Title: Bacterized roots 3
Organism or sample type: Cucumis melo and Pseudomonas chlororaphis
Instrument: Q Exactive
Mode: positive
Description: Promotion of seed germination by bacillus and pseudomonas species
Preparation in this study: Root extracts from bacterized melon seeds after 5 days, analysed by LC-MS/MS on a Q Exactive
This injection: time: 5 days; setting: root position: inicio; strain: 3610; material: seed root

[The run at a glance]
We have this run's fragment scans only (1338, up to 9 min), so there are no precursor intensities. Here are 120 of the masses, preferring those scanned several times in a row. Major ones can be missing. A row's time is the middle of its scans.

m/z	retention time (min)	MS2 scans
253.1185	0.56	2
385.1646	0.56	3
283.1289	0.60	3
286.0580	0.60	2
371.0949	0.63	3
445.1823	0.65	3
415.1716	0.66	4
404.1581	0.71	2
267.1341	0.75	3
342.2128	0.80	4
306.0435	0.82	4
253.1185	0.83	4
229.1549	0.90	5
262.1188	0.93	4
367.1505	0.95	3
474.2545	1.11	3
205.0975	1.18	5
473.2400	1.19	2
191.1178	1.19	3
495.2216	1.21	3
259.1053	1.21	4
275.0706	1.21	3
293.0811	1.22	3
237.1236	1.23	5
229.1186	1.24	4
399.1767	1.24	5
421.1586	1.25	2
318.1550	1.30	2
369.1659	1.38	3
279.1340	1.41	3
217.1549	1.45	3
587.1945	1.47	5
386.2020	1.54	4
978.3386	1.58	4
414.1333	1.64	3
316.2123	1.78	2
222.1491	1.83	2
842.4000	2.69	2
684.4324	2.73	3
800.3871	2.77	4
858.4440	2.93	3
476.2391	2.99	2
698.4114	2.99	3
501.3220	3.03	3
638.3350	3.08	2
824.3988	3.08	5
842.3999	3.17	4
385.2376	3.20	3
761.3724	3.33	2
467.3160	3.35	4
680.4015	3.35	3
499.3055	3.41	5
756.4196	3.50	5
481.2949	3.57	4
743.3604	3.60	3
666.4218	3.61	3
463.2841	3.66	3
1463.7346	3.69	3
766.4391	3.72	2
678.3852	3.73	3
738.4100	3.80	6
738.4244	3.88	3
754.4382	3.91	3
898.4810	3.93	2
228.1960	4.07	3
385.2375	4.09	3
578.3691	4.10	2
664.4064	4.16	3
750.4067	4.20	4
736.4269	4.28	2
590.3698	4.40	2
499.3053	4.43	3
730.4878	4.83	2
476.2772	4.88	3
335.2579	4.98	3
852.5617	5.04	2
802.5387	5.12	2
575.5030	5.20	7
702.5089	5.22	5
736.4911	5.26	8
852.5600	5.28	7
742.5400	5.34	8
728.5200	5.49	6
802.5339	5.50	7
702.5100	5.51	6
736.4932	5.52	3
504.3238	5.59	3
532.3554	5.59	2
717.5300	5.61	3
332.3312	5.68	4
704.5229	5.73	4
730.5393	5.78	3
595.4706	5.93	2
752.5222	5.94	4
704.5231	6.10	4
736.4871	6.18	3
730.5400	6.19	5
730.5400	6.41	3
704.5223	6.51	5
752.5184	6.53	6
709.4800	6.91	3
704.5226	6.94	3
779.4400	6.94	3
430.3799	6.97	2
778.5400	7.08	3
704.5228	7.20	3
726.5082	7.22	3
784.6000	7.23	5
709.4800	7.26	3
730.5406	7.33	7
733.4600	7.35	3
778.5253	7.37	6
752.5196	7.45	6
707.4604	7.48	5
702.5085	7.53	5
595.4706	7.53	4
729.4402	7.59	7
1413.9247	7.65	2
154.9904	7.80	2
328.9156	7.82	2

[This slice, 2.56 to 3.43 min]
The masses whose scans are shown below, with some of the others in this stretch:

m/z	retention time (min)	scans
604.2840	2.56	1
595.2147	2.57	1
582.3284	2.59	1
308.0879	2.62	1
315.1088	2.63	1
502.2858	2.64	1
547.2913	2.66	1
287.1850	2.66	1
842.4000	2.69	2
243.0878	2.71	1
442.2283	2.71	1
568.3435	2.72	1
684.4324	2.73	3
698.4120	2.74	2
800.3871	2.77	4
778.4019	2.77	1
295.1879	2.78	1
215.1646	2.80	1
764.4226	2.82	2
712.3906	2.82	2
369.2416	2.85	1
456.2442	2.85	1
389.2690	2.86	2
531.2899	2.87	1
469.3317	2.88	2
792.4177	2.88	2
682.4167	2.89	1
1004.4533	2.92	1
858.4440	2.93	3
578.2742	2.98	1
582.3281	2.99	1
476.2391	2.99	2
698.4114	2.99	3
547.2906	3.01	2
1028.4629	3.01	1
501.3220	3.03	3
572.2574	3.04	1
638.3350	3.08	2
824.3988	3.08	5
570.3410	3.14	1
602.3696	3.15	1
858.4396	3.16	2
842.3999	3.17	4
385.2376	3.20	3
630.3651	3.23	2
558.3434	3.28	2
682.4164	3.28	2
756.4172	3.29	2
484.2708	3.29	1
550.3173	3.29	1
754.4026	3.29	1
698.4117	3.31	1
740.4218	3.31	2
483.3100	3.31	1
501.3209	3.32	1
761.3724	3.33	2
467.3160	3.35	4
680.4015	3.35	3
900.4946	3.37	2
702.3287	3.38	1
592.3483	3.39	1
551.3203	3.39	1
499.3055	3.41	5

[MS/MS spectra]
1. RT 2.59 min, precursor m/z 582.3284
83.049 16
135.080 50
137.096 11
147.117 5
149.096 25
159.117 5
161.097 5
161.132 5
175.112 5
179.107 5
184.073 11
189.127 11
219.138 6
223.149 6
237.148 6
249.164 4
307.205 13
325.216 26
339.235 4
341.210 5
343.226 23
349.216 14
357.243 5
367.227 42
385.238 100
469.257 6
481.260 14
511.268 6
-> [M+NH4]+ of C30H44O10; a weak lead is CC(=O)C1C(O)CC2(C)C3CC=C4C(CC(OC5OC(CO)C(O)C(O)C5O)C(=O)C4(C)C)C3(C)C(=O)CC12C or something close to it. (p = 0.51). Class: Steroids and steroid derivatives.
Ranked candidates for C30H44O10 [M+NH4]+: CC(=O)C1C(O)CC2(C)C3CC=C4C(CC(OC5OC(CO)C(O)C(O)C5O)C(=O)C4(C)C)C3(C)C(=O)CC12C, p=0.39; something else, p=0.61
Fragment ions: m/z 83.049 C5H7O+; m/z 135.080 C9H11O+; m/z 137.096 C9H13O+; m/z 147.117 C11H15+; m/z 149.096 C10H13O+; m/z 159.117 C12H15+; m/z 161.097 C11H13O+; m/z 161.132 C12H17+; m/z 175.112 C12H15O+; m/z 179.107 C11H15O2+; m/z 189.127 C13H17O+; m/z 219.138 C14H19O2+; m/z 223.149 C17H19+; m/z 237.148 C14H21O3+; m/z 249.164 C19H21+; m/z 307.205 C22H27O+; m/z 325.216 C22H29O2+; m/z 341.210 C22H29O3+; m/z 343.226 C22H31O3+; m/z 357.243 C23H33O3+; m/z 385.238 C24H33O4+; m/z 469.257 C28H37O6+; m/z 481.260 C29H37O6+; m/z 511.268 C30H39O7+

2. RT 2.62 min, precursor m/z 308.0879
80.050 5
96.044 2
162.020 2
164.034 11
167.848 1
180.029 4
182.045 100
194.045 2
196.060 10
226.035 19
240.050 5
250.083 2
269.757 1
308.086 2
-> Ion formula probably C13H14N3O6+. (p = 0.67).
Fragment ions: m/z 80.050 C5H6N+; m/z 164.034 C8H6NO3+; m/z 180.029 C8H6NO4+; m/z 182.045 C8H8NO4+; m/z 196.060 C9H10NO4+; m/z 226.035 C9H8NO6+; m/z 240.050 C10H10NO6+; m/z 308.086 precursor

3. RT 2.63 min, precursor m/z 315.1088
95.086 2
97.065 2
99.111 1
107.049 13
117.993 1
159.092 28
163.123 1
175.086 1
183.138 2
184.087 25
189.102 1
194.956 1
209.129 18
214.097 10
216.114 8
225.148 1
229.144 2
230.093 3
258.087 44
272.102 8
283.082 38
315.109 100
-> Ion C15H15N4O4+, likely [M+H]+ of C15H14N4O4; structure open. (p = 0.95). Class: Pteridines and derivatives.
Fragment ions: m/z 95.086 C7H11+; m/z 97.065 C6H9O+; m/z 107.049 C7H7O+; m/z 159.092 C10H11N2+; m/z 184.087 C11H10N3+; m/z 214.097 C12H12N3O+; m/z 216.114 C12H14N3O+; m/z 258.087 C13H12N3O3+; m/z 272.102 C14H14N3O3+; m/z 283.082 C14H11N4O3+; m/z 315.109 precursor

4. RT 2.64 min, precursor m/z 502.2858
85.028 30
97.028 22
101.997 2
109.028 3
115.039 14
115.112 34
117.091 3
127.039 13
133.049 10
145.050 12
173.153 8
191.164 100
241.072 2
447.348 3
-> Ion C21H44NO12+, likely [M+NH4]+ of C21H40O12; structure open. (p = 0.95).
Fragment ions: m/z 85.028 C4H5O2+; m/z 97.028 C5H5O2+; m/z 115.039 C5H7O3+; m/z 115.112 C7H15O+; m/z 127.039 C6H7O3+; m/z 133.049 C5H9O4+; m/z 145.050 C6H9O4+; m/z 173.153 C10H21O2+; m/z 191.164 C10H23O3+

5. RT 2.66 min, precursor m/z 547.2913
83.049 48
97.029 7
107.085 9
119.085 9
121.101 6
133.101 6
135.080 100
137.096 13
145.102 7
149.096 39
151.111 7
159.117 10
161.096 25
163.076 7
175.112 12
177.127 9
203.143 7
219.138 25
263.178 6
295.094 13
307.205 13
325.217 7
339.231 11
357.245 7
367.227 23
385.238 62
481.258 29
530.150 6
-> Appears at about the same time as scan 1, and together they fit one molecule, C30H44O10, as [M+NH4]+ there and [M+H-H2O]+ here. That would make the ion C30H43O9+.
Ranked candidates for C30H44O10 [M+H-H2O]+: CC(=O)C1C(O)CC2(C)C3CC=C4C(CC(OC5OC(CO)C(O)C(O)C5O)C(=O)C4(C)C)C3(C)C(=O)CC12C, p=0.25; something else, p=0.75
Fragment ions: m/z 83.049 C5H7O+; m/z 97.029 C5H5O2+; m/z 107.085 C8H11+; m/z 119.085 C9H11+; m/z 121.101 C9H13+; m/z 133.101 C10H13+; m/z 135.080 C9H11O+; m/z 137.096 C9H13O+; m/z 145.102 C11H13+; m/z 149.096 C10H13O+; m/z 159.117 C12H15+; m/z 161.096 C11H13O+; m/z 163.076 C10H11O2+; m/z 175.112 C12H15O+; m/z 177.127 C12H17O+; m/z 203.143 C14H19O+; m/z 219.138 C14H19O2+; m/z 307.205 C22H27O+; m/z 325.217 C22H29O2+; m/z 339.231 C23H31O2+; m/z 367.227 C24H31O3+; m/z 385.238 C24H33O4+; m/z 481.258 C29H37O6+

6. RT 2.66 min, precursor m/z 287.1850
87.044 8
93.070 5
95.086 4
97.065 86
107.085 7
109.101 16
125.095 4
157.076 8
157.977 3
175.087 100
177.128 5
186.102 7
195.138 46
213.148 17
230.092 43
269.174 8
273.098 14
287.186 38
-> By mass alone: 157.076 C10H9N2+, 109.101 C8H13+, 107.085 C8H11+, 97.065 C6H9O+, 93.070 C7H9+, 87.044 C4H7O2+. Formula: undetermined. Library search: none.

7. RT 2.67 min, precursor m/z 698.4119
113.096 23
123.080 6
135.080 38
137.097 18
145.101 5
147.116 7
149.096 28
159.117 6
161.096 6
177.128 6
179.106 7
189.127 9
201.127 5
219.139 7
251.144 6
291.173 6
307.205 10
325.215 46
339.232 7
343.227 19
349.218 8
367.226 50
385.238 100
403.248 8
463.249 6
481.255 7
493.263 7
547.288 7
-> Ion C36H60NO12+, likely [M+NH4]+ of C36H56O12; structure open. (p = 0.97). Class: Steroids and steroid derivatives.
Ranked candidates for C36H56O12 [M+NH4]+: CC(C)(O)C=CC(O)C(C)(O)C1C(O)CC2(C)C3CC=C4C(CC(OC5OC(CO)C(O)C(O)C5O)C(=O)C4(C)C)C3(C)C(=O)CC12C (in silico), p=0.11; something else, p=0.89
Fragment ions: m/z 113.096 C7H13O+; m/z 123.080 C8H11O+; m/z 135.080 C9H11O+; m/z 137.097 C9H13O+; m/z 145.101 C11H13+; m/z 147.116 C11H15+; m/z 149.096 C10H13O+; m/z 159.117 C12H15+; m/z 161.096 C11H13O+; m/z 177.128 C12H17O+; m/z 179.106 C11H15O2+; m/z 189.127 C13H17O+; m/z 201.127 C14H17O+; m/z 251.144 C18H19O+; m/z 291.173 C21H23O+; m/z 307.205 C22H27O+; m/z 325.215 C22H29O2+; m/z 339.232 C23H31O2+; m/z 343.227 C22H31O3+; m/z 349.218 C24H29O2+; m/z 367.226 C24H31O3+; m/z 385.238 C24H33O4+; m/z 403.248 C24H35O5+; m/z 493.263 C23H41O11+

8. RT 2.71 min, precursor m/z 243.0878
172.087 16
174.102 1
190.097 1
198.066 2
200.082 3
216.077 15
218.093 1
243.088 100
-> Level 2: lumichrome | C12H10N4O2 | [M+H]+ | Cc1cc2nc3nc(O)nc(O)c3nc2cc1C A positional isomer or stereoisomer could give the same spectrum. Class: Organoheterocyclic compounds / Pteridines and derivatives.
Fragment ions: m/z 172.087 C10H10N3+; m/z 198.066 C11H8N3O+; m/z 200.082 C11H10N3O+; m/z 216.077 C11H10N3O2+; m/z 243.088 precursor

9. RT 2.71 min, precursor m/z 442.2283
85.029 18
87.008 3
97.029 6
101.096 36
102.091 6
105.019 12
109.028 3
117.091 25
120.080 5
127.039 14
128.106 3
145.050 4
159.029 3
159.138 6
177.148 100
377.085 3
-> Ion formula C18H36NO11+; adduct and structure open. (p = 0.99).
Fragment ions: m/z 85.029 C4H5O2+; m/z 97.029 C5H5O2+; m/z 101.096 C6H13O+; m/z 105.019 C3H5O4+; m/z 117.091 C6H13O2+; m/z 127.039 C6H7O3+; m/z 145.050 C6H9O4+; m/z 159.138 C9H19O2+; m/z 177.148 C9H21O3+

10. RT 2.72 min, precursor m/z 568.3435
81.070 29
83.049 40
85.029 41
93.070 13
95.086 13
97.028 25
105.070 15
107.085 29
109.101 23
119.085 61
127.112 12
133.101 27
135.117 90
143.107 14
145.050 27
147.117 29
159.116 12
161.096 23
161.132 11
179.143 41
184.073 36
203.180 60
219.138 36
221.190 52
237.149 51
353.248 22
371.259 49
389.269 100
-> By mass alone: 161.132 C12H17+, 159.116 C12H15+, 147.117 C11H15+, 143.107 C8H15O2+, 135.117 C10H15+, 133.101 C10H13+, 127.112 C8H15O+, 119.085 C9H11+, 109.101 C8H13+, 107.085 C8H11+, 105.070 C8H9+, 97.028 C5H5O2+, 95.086 C7H11+, 93.070 C7H9+, 85.029 C4H5O2+, 83.049 C5H7O+, 81.070 C6H9+. Tentative formulas, best first: C37H46NO4+ 0.33. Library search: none.

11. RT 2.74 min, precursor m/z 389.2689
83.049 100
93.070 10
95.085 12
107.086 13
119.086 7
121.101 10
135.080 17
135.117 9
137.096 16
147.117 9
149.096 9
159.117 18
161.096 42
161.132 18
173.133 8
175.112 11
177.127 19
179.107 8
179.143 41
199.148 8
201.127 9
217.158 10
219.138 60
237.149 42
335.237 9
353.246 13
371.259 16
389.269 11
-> Ion formula C24H37O4+; adduct and structure open. (p = 0.99).
Fragment ions: m/z 83.049 C5H7O+; m/z 93.070 C7H9+; m/z 95.085 C7H11+; m/z 107.086 C8H11+; m/z 119.086 C9H11+; m/z 121.101 C9H13+; m/z 135.080 C9H11O+; m/z 135.117 C10H15+; m/z 137.096 C9H13O+; m/z 147.117 C11H15+; m/z 149.096 C10H13O+; m/z 159.117 C12H15+; m/z 161.096 C11H13O+; m/z 161.132 C12H17+; m/z 173.133 C13H17+; m/z 175.112 C12H15O+; m/z 177.127 C12H17O+; m/z 179.107 C11H15O2+; m/z 179.143 C12H19O+; m/z 199.148 C15H19+; m/z 201.127 C14H17O+; m/z 217.158 C15H21O+; m/z 219.138 C14H19O2+; m/z 237.149 C14H21O3+; m/z 335.237 C24H31O+; m/z 353.246 C24H33O2+; m/z 371.259 C24H35O3+; m/z 389.269 precursor

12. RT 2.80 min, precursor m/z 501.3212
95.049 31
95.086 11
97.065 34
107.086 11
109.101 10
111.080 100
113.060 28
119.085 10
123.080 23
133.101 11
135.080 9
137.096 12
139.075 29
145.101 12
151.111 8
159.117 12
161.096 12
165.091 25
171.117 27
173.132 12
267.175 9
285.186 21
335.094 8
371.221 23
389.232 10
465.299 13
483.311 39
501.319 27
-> Ion formula C30H45O6+; adduct and structure open. (p = 1.00). Class: Steroids and steroid derivatives.
Fragment ions: m/z 95.049 C6H7O+; m/z 95.086 C7H11+; m/z 97.065 C6H9O+; m/z 107.086 C8H11+; m/z 109.101 C8H13+; m/z 111.080 C7H11O+; m/z 113.060 C6H9O2+; m/z 119.085 C9H11+; m/z 123.080 C8H11O+; m/z 133.101 C10H13+; m/z 135.080 C9H11O+; m/z 137.096 C9H13O+; m/z 139.075 C8H11O2+; m/z 145.101 C11H13+; m/z 151.111 C10H15O+; m/z 159.117 C12H15+; m/z 161.096 C11H13O+; m/z 165.091 C10H13O2+; m/z 171.117 C13H15+; m/z 173.132 C13H17+; m/z 267.175 C19H23O+; m/z 285.186 C19H25O2+; m/z 371.221 C23H31O4+; m/z 389.232 C23H33O5+; m/z 465.299 C30H41O4+; m/z 483.311 C30H43O5+; m/z 501.319 precursor

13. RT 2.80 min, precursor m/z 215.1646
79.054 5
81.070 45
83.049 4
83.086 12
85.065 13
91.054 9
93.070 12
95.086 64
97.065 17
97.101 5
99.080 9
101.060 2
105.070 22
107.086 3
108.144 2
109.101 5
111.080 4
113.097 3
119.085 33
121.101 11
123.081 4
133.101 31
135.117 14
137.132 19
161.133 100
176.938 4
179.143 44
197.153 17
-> Ion C12H23O3+, likely [M+H]+ of C12H22O3; structure open. (p = 0.85).
Fragment ions: m/z 79.054 C6H7+; m/z 81.070 C6H9+; m/z 83.086 C6H11+; m/z 85.065 C5H9O+; m/z 91.054 C7H7+; m/z 93.070 C7H9+; m/z 95.086 C7H11+; m/z 97.065 C6H9O+; m/z 97.101 C7H13+; m/z 99.080 C6H11O+; m/z 105.070 C8H9+; m/z 109.101 C8H13+; m/z 111.080 C7H11O+; m/z 119.085 C9H11+; m/z 121.101 C9H13+; m/z 133.101 C10H13+; m/z 135.117 C10H15+; m/z 137.132 C10H17+; m/z 161.133 C12H17+; m/z 179.143 C12H19O+; m/z 197.153 C12H21O2+

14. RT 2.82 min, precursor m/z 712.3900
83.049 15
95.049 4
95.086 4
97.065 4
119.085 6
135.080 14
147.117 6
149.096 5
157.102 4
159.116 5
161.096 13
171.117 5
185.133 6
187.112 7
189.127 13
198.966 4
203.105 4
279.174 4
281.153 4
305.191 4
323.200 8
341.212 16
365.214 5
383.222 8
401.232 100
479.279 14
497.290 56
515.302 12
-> Ion C36H58NO13+, likely [M+NH4]+ of C36H54O13; structure open. (p = 0.96). Class: Steroids and steroid derivatives.
Fragment ions: m/z 83.049 C5H7O+; m/z 95.049 C6H7O+; m/z 95.086 C7H11+; m/z 119.085 C9H11+; m/z 135.080 C9H11O+; m/z 147.117 C11H15+; m/z 149.096 C10H13O+; m/z 159.116 C12H15+; m/z 161.096 C11H13O+; m/z 171.117 C13H15+; m/z 185.133 C14H17+; m/z 187.112 C13H15O+; m/z 189.127 C13H17O+; m/z 279.174 C20H23O+; m/z 281.153 C19H21O2+; m/z 305.191 C22H25O+; m/z 323.200 C22H27O2+; m/z 341.212 C22H29O3+; m/z 383.222 C24H31O4+; m/z 401.232 C24H33O5+

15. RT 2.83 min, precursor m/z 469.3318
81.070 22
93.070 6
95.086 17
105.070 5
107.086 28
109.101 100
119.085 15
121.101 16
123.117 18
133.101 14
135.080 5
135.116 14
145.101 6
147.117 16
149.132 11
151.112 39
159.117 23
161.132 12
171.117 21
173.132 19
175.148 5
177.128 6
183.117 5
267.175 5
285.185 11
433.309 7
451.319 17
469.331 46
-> Ion formula C30H45O4+; adduct and structure open. (p = 1.00). Class: Prenol lipids.
Fragment ions: m/z 81.070 C6H9+; m/z 93.070 C7H9+; m/z 95.086 C7H11+; m/z 105.070 C8H9+; m/z 107.086 C8H11+; m/z 109.101 C8H13+; m/z 119.085 C9H11+; m/z 121.101 C9H13+; m/z 123.117 C9H15+; m/z 133.101 C10H13+; m/z 135.080 C9H11O+; m/z 135.116 C10H15+; m/z 145.101 C11H13+; m/z 147.117 C11H15+; m/z 149.132 C11H17+; m/z 151.112 C10H15O+; m/z 159.117 C12H15+; m/z 161.132 C12H17+; m/z 171.117 C13H15+; m/z 173.132 C13H17+; m/z 175.148 C13H19+; m/z 177.128 C12H17O+; m/z 183.117 C14H15+; m/z 267.175 C19H23O+; m/z 285.185 C19H25O2+; m/z 433.309 C30H41O2+; m/z 451.319 C30H43O3+; m/z 469.331 precursor

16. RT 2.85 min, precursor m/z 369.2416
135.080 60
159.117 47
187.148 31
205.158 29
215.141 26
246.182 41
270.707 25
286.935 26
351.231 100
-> Neutral losses: H2O to 351.231. Tentative formulas, best first: C24H33O3+ 0.84. Assuming C24H33O3+: assigned product ions: 351.231 C24H31O2+, 205.158 C14H21O+, 187.148 C14H19+, 159.117 C12H15+, 135.080 C9H11O+. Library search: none.

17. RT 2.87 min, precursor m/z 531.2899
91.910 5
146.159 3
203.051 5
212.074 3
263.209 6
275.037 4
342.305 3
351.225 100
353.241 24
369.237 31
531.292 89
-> Ion C23H44N2NaO10+, likely [M+Na]+ of C23H44N2O10; structure open. (p = 0.77).
Fragment ions: m/z 203.051 C3H11N2O8+; m/z 263.209 C14H28N2NaO+; m/z 351.225 C17H32N2NaO4+; m/z 353.241 C17H34N2NaO4+; m/z 369.237 C17H34N2NaO5+; m/z 531.292 precursor

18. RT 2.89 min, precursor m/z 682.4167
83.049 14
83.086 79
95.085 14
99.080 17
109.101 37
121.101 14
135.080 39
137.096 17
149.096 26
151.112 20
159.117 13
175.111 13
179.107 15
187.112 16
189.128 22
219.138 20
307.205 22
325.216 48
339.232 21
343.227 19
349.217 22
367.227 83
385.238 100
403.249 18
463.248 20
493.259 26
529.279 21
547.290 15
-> Ion C36H60NO11+, likely [M+NH4]+ of C36H56O11; structure open. (p = 0.96). Class: Steroids and steroid derivatives.
Fragment ions: m/z 83.049 C5H7O+; m/z 83.086 C6H11+; m/z 95.085 C7H11+; m/z 99.080 C6H11O+; m/z 109.101 C8H13+; m/z 121.101 C9H13+; m/z 135.080 C9H11O+; m/z 137.096 C9H13O+; m/z 149.096 C10H13O+; m/z 151.112 C10H15O+; m/z 159.117 C12H15+; m/z 175.111 C12H15O+; m/z 179.107 C11H15O2+; m/z 187.112 C13H15O+; m/z 189.128 C13H17O+; m/z 219.138 C14H19O2+; m/z 307.205 C22H27O+; m/z 325.216 C22H29O2+; m/z 339.232 C23H31O2+; m/z 343.227 C22H31O3+; m/z 349.217 C24H29O2+; m/z 367.227 C24H31O3+; m/z 385.238 C24H33O4+; m/z 403.249 C24H35O5+

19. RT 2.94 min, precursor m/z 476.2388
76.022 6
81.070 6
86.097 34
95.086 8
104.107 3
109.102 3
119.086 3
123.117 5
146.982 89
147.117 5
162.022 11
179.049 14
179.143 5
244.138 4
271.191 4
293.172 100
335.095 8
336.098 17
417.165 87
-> A weak lead: PC 12:0, C20H40NO8P, [M+Na]+. (p = 0.61).
Fragment ions: m/z 81.070 C6H9+; m/z 86.097 C5H12N+; m/z 95.086 C7H11+; m/z 123.117 C9H15+; m/z 146.982 C2H5NaO4P+; m/z 147.117 C11H15+; m/z 179.049 C13H7O+; m/z 179.143 C12H19O+; m/z 271.191 C15H27O4+; m/z 293.172 C15H26NaO4+; m/z 417.165 C17H31NaO8P+

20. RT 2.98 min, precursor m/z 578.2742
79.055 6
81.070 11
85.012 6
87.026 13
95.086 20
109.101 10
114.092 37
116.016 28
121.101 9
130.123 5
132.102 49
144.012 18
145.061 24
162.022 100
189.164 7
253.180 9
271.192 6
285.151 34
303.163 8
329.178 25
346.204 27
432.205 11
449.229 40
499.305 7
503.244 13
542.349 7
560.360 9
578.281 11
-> Ion C25H44N3O10S+, likely [M+H]+ of C25H43N3O10S; structure open. (p = 0.79).
Fragment ions: m/z 79.055 C6H7+; m/z 81.070 C6H9+; m/z 87.026 C4H7S+; m/z 95.086 C7H11+; m/z 109.101 C8H13+; m/z 114.092 C6H12NO+; m/z 116.016 C4H6NOS+; m/z 121.101 C9H13+; m/z 130.123 C7H16NO+; m/z 132.102 C6H14NO2+; m/z 144.012 C5H6NO2S+; m/z 145.061 C5H9N2O3+; m/z 162.022 C5H8NO3S+; m/z 189.164 C14H21+; m/z 253.180 C15H25O3+; m/z 285.151 C15H25O3S+; m/z 303.163 C15H27O4S+; m/z 329.178 C17H29O4S+; m/z 346.204 C17H32NO4S+; m/z 432.205 C20H34NO7S+; m/z 449.229 C23H33N2O7+; m/z 503.244 C23H39N2O8S+; m/z 578.281 precursor

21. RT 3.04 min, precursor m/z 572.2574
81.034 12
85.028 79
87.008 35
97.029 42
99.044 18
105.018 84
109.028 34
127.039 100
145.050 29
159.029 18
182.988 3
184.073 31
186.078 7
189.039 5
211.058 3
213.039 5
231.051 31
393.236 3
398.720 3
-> By mass alone: 145.050 C6H9O4+, 127.039 C6H7O3+, 109.028 C6H5O2+, 105.018 C3H5O4+, 99.044 C5H7O2+, 97.029 C5H5O2+, 87.008 C3H3O3+, 85.028 C4H5O2+, 81.034 C5H5O+. Formula: undetermined. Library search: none.

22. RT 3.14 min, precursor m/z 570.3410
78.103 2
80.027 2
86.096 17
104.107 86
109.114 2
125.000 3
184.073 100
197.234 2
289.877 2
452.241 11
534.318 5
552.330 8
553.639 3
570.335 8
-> A weak lead: LPC 18:1;O3, C26H52NO10P, [M+H]+. (p = 0.95).
Fragment ions: m/z 86.096 C5H12N+; m/z 104.107 C5H14NO+; m/z 184.073 C5H15NO4P+; m/z 452.241 C20H39NO8P+; m/z 534.318 C26H49NO8P+; m/z 552.330 C26H51NO9P+; m/z 570.335 precursor

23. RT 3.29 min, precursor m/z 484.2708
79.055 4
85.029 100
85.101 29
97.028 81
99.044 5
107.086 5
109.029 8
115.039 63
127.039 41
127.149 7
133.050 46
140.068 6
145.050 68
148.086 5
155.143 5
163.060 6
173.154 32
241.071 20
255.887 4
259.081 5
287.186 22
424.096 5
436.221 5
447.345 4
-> By mass alone: 173.154 C10H21O2+, 145.050 C6H9O4+, 133.050 C5H9O4+, 127.149 C9H19+, 127.039 C6H7O3+, 115.039 C5H7O3+, 109.029 C6H5O2+, 107.086 C8H11+, 99.044 C5H7O2+, 97.028 C5H5O2+, 85.101 C6H13+, 85.029 C4H5O2+. Tentative formulas, best first: C28H38NO6+ 0.48. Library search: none.

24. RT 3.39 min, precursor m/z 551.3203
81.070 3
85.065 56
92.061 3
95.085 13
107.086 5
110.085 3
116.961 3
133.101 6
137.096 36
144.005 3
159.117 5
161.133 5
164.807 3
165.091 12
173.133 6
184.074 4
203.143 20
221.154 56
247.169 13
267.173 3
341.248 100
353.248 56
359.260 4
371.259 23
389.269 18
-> By mass alone: 173.133 C13H17+, 137.096 C9H13O+, 133.101 C10H13+, 107.086 C8H11+, 95.085 C7H11+, 85.065 C5H9O+. Tentative formulas, best first: C30H47O9+ 0.25. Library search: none.

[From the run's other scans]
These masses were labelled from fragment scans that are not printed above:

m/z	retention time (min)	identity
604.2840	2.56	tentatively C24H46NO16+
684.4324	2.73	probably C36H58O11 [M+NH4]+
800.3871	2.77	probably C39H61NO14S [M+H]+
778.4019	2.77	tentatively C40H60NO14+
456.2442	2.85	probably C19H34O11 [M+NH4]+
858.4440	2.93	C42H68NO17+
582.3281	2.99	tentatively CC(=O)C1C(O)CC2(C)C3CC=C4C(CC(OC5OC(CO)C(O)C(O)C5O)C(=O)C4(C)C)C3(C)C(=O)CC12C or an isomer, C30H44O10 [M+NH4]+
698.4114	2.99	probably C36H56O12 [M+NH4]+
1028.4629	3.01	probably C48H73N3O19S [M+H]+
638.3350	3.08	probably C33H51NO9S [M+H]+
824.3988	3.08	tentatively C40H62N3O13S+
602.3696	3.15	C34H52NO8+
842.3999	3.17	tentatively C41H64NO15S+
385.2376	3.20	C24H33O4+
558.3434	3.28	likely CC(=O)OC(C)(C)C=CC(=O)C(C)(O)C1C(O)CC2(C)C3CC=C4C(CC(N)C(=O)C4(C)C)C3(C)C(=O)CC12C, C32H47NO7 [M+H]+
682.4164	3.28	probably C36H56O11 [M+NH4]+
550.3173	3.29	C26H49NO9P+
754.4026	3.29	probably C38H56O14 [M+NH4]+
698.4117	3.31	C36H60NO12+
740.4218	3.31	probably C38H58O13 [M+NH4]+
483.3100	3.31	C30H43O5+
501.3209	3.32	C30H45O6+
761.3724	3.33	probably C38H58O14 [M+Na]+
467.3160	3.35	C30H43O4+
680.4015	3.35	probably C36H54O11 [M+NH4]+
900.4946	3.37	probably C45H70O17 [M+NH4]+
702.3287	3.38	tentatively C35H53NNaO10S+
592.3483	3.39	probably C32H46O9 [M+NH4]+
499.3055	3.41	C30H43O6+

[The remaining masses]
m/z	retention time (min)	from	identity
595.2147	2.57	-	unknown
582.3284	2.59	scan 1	tentatively CC(=O)C1C(O)CC2(C)C3CC=C4C(CC(OC5OC(CO)C(O)C(O)C5O)C(=O)C4(C)C)C3(C)C(=O)CC12C or an isomer, C30H44O10 [M+NH4]+
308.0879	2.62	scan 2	tentatively C13H14N3O6+
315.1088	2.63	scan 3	probably C15H14N4O4 [M+H]+
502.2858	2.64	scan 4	probably C21H40O12 [M+NH4]+
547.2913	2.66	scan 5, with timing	probably [M+H-H2O]+ of the molecule that gives 582.3284 (C30H44O10)
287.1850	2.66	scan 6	unknown
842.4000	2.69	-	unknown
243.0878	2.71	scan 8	putatively lumichrome, C12H10N4O2 [M+H]+
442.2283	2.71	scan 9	C18H36NO11+
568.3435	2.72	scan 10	unknown
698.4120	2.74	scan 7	probably C36H56O12 [M+NH4]+
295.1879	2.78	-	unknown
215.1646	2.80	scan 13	probably C12H22O3 [M+H]+
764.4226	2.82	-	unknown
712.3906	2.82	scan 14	probably C36H54O13 [M+NH4]+
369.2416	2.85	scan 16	unknown
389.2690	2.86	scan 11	C24H37O4+
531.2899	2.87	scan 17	probably C23H44N2O10 [M+Na]+
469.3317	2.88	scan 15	C30H45O4+
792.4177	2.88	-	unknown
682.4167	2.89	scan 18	probably C36H56O11 [M+NH4]+
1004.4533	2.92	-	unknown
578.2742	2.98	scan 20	probably C25H43N3O10S [M+H]+
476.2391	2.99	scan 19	tentatively PC 12:0, C20H40NO8P [M+Na]+
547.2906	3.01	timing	probably [M+H-H2O]+ of the molecule that gives 582.3281 (C30H44O10)
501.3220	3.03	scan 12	C30H45O6+
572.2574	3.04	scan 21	unknown
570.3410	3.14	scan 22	tentatively LPC 18:1;O3, C26H52NO10P [M+H]+
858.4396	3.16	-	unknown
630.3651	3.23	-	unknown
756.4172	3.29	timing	probably [M+NH4]+ of the molecule that gives 761.3724 (C38H58O14)
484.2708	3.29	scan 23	unknown
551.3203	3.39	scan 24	unknown

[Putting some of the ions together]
- At 2.59 min, 2 masses probably come from one molecule, tentatively CC(=O)C1C(O)CC2(C)C3CC=C4C(CC(OC5OC(CO)C(O)C(O)C5O)C(=O)C4(C)C)C3(C)C(=O)CC12C or an isomer (C30H44O10): 582.3284 [M+NH4]+ and 547.2913 [M+H-H2O]+.
- At 2.99 min, 2 masses probably come from one molecule, tentatively CC(=O)C1C(O)CC2(C)C3CC=C4C(CC(OC5OC(CO)C(O)C(O)C5O)C(=O)C4(C)C)C3(C)C(=O)CC12C or an isomer (C30H44O10): 582.3281 [M+NH4]+ and 547.2906 [M+H-H2O]+.
- At 3.33 min, 2 masses probably come from one molecule, C38H58O14: 761.3724 [M+Na]+ and 756.4172 [M+NH4]+.